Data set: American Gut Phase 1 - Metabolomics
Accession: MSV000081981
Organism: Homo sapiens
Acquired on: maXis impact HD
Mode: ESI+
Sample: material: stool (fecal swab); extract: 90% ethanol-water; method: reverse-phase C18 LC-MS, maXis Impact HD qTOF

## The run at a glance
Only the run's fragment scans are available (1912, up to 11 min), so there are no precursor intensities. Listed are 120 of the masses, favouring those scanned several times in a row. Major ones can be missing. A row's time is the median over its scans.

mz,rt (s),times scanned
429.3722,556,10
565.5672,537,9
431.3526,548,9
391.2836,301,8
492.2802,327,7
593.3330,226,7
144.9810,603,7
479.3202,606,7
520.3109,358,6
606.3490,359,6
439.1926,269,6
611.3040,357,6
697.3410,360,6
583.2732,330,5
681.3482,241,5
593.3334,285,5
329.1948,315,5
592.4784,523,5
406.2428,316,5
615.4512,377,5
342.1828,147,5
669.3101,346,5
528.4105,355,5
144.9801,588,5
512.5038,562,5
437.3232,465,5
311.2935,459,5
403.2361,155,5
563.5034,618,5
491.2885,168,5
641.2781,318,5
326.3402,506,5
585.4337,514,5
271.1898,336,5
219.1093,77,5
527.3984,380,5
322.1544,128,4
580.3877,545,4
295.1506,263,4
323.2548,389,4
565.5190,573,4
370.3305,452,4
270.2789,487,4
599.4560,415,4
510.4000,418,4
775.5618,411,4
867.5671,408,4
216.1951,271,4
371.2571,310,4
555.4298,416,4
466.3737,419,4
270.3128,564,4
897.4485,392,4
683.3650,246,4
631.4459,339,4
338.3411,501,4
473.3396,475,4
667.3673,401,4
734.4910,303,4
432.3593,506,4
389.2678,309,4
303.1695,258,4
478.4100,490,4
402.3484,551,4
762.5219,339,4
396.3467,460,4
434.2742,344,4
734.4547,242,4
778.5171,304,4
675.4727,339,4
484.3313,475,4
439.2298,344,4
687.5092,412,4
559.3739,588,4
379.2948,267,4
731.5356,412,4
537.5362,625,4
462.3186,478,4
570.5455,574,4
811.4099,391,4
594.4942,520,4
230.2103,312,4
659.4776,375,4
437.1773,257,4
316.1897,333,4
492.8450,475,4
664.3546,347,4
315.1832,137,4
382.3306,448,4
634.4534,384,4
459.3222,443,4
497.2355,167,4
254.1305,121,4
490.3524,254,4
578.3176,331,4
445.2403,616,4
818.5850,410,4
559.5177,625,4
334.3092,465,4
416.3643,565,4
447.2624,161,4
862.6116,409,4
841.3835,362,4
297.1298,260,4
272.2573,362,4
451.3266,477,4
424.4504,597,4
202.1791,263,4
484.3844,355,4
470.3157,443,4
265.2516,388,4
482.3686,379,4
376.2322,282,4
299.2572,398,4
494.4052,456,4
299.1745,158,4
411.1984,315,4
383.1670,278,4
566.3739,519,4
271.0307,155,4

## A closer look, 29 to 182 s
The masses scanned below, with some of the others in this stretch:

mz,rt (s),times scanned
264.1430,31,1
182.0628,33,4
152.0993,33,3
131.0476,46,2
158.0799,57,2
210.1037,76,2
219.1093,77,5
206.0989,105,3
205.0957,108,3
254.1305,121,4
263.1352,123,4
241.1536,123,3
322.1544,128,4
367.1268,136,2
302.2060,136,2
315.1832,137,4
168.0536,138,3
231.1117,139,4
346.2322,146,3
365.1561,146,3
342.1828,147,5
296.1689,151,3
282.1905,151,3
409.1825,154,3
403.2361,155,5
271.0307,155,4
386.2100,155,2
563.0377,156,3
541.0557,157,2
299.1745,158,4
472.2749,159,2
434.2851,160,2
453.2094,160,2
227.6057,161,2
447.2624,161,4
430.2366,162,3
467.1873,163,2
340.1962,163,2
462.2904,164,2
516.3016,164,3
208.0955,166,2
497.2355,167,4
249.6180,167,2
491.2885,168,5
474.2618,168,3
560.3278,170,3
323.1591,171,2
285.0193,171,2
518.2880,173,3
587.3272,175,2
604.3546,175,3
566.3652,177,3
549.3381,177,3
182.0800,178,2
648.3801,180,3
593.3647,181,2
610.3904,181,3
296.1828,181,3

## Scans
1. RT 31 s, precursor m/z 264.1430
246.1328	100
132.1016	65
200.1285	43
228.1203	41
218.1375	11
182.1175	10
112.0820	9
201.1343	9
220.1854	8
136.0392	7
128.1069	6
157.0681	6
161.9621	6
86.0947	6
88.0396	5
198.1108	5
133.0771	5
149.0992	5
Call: Likely formula C11H21NO6 ([M+H]+, ion C11H22NO6+). Confidence 0.93. Likely class: Carboxylic acids and derivatives.
Ranked candidates for C11H21NO6 [M+H]+:
  CC(C)CC(NCC(=O)C(O)C(O)CO)C(=O)O, p=19%
  CC(C)CC(NCC1(O)OCC(O)C1O)C(=O)O (in silico), p=11%
  CCC(C)C(NCC(=O)C(O)C(O)CO)C(=O)O, p=4%
  other, p=66%
Fragment ions:
  m/z 86.0947 C5H12N+
  m/z 88.0396 C3H6NO2+
  m/z 128.1069 C7H14NO+
  m/z 132.1016 C6H14NO2+
  m/z 136.0392 C7H6NO2+
  m/z 198.1108 C10H16NO3+
  m/z 218.1375 C10H20NO4+ (CH2O2 lost)
  m/z 228.1203 C11H18NO4+ (2 H2O lost)
  m/z 246.1328 C11H20NO5+ (H2O lost)

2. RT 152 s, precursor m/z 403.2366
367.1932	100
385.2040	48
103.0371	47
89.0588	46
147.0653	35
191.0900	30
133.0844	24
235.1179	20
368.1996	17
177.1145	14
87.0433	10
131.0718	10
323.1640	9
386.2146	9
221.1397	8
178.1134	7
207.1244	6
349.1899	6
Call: Likely metal adduct ion. Confidence 0.55.

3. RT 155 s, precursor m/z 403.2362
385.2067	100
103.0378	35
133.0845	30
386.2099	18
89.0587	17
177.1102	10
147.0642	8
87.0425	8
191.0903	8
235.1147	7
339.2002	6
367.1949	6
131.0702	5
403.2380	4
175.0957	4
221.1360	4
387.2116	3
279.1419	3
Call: Probably not a sample metabolite as such: magnesium adduct ion, MgC14H36N4O6Na+. Confidence 0.73.

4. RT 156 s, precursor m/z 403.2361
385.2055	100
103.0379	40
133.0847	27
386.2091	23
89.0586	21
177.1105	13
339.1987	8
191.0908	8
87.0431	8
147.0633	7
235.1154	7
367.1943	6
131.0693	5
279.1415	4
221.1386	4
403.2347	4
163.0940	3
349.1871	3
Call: Probably not a sample metabolite as such: magnesium adduct ion, MgC14H36N4O6Na+. Confidence 0.73.

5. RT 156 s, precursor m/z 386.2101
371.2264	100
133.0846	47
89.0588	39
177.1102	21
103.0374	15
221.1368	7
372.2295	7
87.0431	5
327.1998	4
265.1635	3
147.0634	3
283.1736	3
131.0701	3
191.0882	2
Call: Probably not a sample metabolite as such: magnesium adduct ion, MgC13H34N2O9+. A better scan would help confirm this. Confidence 0.64.

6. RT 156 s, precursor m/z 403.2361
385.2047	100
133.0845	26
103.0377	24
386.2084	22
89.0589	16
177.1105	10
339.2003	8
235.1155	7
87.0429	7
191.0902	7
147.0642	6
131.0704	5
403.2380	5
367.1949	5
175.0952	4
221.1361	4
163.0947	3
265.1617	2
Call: Probably not a sample metabolite as such: magnesium adduct ion, MgC14H36N4O6Na+. Confidence 0.73.

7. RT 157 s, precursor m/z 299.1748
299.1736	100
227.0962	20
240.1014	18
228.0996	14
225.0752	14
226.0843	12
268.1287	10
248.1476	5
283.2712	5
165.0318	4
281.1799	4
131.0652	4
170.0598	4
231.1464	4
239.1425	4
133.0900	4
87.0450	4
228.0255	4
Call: Best ion formula, uncertain: C18H23N2O2+.

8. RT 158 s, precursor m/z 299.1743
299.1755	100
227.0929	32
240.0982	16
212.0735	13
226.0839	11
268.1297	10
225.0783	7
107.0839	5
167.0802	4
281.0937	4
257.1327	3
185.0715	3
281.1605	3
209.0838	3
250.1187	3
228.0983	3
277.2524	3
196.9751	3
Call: Best ion formula, uncertain: C18H23N2O2+. A better scan would help confirm this. Confidence 0.78.
Fragment ions:
  m/z 107.0839 C8H11+
  m/z 167.0802 C8H11N2O2+
  m/z 225.0783 C14H11NO2+•
  m/z 226.0839 C14H12NO2+ (C4H11N lost)
  m/z 227.0929 C14H13NO2+•
  m/z 268.1297 C17H18NO2+ (CH5N lost)
  m/z 299.1755 precursor

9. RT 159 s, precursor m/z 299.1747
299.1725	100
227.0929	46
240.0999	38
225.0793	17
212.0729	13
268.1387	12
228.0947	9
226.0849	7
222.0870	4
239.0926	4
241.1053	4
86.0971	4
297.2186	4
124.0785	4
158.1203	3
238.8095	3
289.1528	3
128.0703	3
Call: Best ion formula, uncertain: C18H23N2O2+. Confidence 0.79.
Fragment ions:
  m/z 128.0703 C6H10NO2+
  m/z 227.0929 C14H13NO2+•
  m/z 240.0999 C15H14NO2+ (C3H9N lost)
  m/z 299.1725 precursor

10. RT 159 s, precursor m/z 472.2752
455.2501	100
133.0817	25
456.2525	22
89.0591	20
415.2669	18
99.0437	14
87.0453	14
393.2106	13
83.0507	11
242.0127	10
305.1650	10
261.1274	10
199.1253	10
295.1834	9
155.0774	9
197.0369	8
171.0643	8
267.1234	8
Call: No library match. No confident formula. Small ions: 99.0437 C5H7O2+, 89.0591 C4H9O2+. Commonly read as 89.0591 (polyethylene glycol unit), though other structures fit.

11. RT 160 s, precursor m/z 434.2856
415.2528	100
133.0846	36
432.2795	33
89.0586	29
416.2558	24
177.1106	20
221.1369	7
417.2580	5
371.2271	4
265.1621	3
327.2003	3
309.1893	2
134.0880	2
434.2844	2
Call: [M+NH4]+ of C18H38O10, probably Nonaethylene glycol, OCCOCCOCCOCCOCCOCCOCCOCCOCCO. The selected precursor is its M+2 isotope peak. Confidence 0.70.

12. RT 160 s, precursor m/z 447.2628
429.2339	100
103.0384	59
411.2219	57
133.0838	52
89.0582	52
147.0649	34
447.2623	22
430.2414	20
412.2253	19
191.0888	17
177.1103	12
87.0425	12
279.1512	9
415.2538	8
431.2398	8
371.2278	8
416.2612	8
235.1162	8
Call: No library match. No confident formula. Small ions: 103.0384 C4H7O3+, 89.0582 C4H9O2+, 87.0425 C4H7O2+. Commonly read as 89.0582 (polyethylene glycol unit), though other structures fit.

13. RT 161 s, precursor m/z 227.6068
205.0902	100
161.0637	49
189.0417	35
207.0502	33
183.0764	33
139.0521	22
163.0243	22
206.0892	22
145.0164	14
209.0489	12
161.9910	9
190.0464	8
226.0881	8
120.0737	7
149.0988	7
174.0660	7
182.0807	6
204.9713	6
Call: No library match. No confident formula.

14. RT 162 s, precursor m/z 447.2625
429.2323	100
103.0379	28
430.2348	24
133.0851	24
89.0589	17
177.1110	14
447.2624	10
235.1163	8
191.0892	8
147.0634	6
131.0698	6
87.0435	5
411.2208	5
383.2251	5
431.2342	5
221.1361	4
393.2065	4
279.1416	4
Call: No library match. No confident formula. Small ions: 131.0698 C6H11O3+, 103.0379 C4H7O3+, 89.0589 C4H9O2+, 87.0435 C4H7O2+. Commonly read as 89.0589 (polyethylene glycol unit), though other structures fit.

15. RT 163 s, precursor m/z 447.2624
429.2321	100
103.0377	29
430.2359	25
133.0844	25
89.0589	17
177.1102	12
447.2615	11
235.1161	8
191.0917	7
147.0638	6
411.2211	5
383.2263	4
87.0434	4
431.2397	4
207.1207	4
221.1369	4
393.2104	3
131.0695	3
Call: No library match. No confident formula. Small ions: 103.0377 C4H7O3+, 89.0589 C4H9O2+. Commonly read as 89.0589 (polyethylene glycol unit), though other structures fit.

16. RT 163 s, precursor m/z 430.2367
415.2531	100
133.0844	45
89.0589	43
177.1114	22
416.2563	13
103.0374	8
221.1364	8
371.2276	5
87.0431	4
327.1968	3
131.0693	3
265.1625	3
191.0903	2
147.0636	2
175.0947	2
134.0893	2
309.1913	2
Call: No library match. No confident formula. Small ions: 103.0374 C4H7O3+, 89.0589 C4H9O2+. Commonly read as 89.0589 (polyethylene glycol unit), though other structures fit.

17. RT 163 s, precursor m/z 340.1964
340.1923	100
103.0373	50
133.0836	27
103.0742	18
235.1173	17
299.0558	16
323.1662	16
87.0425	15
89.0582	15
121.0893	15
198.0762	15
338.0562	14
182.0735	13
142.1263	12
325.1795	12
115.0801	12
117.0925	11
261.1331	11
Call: Best ion formula, uncertain: C14H30NO8+. A better scan would help confirm this.

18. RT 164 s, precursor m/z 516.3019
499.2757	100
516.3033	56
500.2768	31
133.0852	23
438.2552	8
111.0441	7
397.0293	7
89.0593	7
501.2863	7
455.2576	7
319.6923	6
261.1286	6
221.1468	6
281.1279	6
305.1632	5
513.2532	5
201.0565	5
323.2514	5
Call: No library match. No confident formula. Mass differences fit NH3 to 499.2757. Small ions: 111.0441 C6H7O2+, 89.0593 C4H9O2+.

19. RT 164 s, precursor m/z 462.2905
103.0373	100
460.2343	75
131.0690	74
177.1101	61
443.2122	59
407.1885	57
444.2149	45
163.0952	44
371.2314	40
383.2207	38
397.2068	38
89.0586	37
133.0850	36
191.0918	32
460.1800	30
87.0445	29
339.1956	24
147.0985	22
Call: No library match. No confident formula. Small ions: 103.0373 C4H7O3+, 89.0586 C4H9O2+, 87.0445 C4H7O2+. Commonly read as 89.0586 (polyethylene glycol unit), though other structures fit.

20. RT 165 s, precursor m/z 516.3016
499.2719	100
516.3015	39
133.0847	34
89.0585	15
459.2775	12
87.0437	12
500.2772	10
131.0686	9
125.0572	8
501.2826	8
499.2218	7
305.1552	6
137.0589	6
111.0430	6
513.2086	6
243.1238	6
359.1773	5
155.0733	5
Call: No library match. No confident formula. Mass differences fit NH3 to 499.2719. Small ions: 89.0585 C4H9O2+, 87.0437 C4H7O2+.

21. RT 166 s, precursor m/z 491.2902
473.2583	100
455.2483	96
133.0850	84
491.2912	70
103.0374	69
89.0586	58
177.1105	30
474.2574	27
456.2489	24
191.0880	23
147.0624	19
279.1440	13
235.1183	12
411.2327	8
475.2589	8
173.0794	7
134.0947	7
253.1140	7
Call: Best ion formula, uncertain: C28H44O5P+. The call may need more than this one scan.

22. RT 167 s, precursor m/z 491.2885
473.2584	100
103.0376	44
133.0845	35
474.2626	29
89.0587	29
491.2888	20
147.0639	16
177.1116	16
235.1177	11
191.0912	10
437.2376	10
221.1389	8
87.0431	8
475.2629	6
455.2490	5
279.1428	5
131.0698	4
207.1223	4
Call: Best ion formula, uncertain: C28H44O5P+. The call may need more than this one scan.

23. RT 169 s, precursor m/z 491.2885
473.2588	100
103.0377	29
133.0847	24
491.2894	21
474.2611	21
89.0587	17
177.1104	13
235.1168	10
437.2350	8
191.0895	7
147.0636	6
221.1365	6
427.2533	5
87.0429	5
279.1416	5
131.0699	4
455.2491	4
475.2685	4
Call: Best ion formula, uncertain: C28H44O5P+. The call may need more than this one scan.

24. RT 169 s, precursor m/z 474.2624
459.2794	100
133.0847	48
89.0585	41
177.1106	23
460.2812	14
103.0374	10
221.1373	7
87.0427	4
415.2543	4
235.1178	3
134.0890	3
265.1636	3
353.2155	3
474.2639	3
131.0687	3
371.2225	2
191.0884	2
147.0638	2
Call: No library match. No confident formula. Small ions: 103.0374 C4H7O3+, 89.0585 C4H9O2+. Commonly read as 89.0585 (polyethylene glycol unit), though other structures fit.

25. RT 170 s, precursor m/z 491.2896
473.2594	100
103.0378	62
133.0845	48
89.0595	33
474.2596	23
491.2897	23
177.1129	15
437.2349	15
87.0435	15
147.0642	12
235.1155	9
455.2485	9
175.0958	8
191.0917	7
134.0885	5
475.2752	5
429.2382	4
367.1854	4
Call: Best ion formula, uncertain: C28H44O5P+. The call may need more than this one scan.

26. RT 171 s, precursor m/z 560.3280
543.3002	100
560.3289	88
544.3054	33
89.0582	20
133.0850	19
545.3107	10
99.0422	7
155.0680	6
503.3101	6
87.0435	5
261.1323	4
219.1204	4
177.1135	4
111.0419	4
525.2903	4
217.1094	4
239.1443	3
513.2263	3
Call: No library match. Candidate ion formulas, none certain: C28H47N3NaO7+ 0.22. Mass differences fit NH3 to 543.3002. Small ions: 89.0582 C4H9O2+, 87.0435 C4H7O2+. Commonly read as 89.0582 (polyethylene glycol unit), though other structures fit.

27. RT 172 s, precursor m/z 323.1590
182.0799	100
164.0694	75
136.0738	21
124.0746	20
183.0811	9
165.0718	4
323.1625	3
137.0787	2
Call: Best ion formula, uncertain: C16H23N2O5+. Confidence 0.51.
Fragment ions:
  m/z 124.0746 C7H10NO+
  m/z 136.0738 C8H10NO+
  m/z 164.0694 C9H10NO2+
  m/z 182.0799 C9H12NO3+

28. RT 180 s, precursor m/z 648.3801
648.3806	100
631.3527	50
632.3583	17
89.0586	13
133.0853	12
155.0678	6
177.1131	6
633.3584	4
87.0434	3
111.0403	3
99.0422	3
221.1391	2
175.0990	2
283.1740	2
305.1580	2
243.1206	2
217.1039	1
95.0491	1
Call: Likely formula C28H54O15 ([M+NH4]+, ion C28H58NO15+). Confidence 0.93.
Ranked candidates for C28H54O15 [M+NH4]+:
  OCCOCCOCCOCCOCCOCCOC1COC2C(OCCOCCOCCOCCOCCO)COC12 (in silico), p=8%
  O=C(O)CCCCC(=O)OCCOCCOCCOCCOCCOCCOCCOCCOCCOCCOCCO, p=5%
  other, p=87%
Fragment ions:
  m/z 87.0434 C4H7O2+
  m/z 89.0586 C4H9O2+
  m/z 99.0422 C5H7O2+
  m/z 133.0853 C6H13O3+
  m/z 177.1131 C11H15NO+•
  m/z 631.3527 C28H55O15+ (NH3 lost)
  m/z 648.3806 precursor

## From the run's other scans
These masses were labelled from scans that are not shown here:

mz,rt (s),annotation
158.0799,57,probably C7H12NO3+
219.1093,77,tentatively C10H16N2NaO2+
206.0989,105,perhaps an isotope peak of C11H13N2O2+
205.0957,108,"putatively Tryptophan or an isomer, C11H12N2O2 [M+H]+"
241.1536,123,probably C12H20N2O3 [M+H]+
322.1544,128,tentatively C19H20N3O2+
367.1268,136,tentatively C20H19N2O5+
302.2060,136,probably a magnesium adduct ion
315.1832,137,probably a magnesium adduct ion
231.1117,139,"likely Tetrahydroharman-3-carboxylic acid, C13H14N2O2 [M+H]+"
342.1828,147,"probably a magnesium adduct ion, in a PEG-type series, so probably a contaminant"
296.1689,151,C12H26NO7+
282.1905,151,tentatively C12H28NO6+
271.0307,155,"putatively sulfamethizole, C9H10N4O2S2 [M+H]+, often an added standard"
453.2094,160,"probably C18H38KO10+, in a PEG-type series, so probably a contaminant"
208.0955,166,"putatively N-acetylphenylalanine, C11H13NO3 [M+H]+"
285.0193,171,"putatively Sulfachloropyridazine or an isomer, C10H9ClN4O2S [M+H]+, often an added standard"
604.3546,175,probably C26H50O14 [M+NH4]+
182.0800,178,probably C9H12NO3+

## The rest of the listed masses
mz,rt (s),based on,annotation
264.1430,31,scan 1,probably C11H21NO6 [M+H]+
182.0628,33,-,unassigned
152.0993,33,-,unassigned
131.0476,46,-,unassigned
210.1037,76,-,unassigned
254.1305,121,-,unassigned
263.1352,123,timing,probably [M+Na]+ of the molecule that gives 241.1536 (C12H20N2O3)
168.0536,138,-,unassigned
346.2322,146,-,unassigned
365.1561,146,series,"likely an ethoxylated polymer, one of a series with steps of C2H4O"
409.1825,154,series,"likely an ethoxylated polymer, one of a series with steps of C2H4O"
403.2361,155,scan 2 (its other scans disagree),probably a metal adduct ion
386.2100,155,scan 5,"probably a magnesium adduct ion, in a PEG-type series, so probably a contaminant"
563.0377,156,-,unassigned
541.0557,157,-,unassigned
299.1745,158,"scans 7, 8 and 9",tentatively C18H23N2O2+
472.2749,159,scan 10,unassigned
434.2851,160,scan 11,perhaps an isotope peak of C18H42NO10+
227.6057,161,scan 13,unassigned
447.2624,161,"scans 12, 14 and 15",unassigned
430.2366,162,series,"likely an ethoxylated polymer, one of a series with steps of C2H4O"
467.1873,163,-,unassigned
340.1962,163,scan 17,tentatively C14H30NO8+
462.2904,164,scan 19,unassigned
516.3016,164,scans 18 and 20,unassigned
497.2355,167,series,"likely an ethoxylated polymer, one of a series with steps of C2H4O"
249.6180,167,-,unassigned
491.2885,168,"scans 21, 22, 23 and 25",tentatively C28H44O5P+
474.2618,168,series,"likely an ethoxylated polymer, one of a series with steps of C2H4O"
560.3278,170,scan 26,unassigned
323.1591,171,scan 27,tentatively C16H23N2O5+
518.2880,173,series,"likely an ethoxylated polymer, one of a series with steps of C2H4O"
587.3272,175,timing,probably [M+H]+ of the molecule that gives 604.3546 (C26H50O14)
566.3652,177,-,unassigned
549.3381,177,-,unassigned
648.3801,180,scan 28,probably C28H54O15 [M+NH4]+
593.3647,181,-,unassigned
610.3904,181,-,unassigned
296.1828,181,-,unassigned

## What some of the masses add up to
- At 123 s, 2 masses probably come from one molecule, C12H20N2O3: 241.1536 [M+H]+ and 263.1352 [M+Na]+.
- At 175 s, 2 masses probably come from one molecule, C26H50O14: 604.3546 [M+NH4]+ and 587.3272 [M+H]+.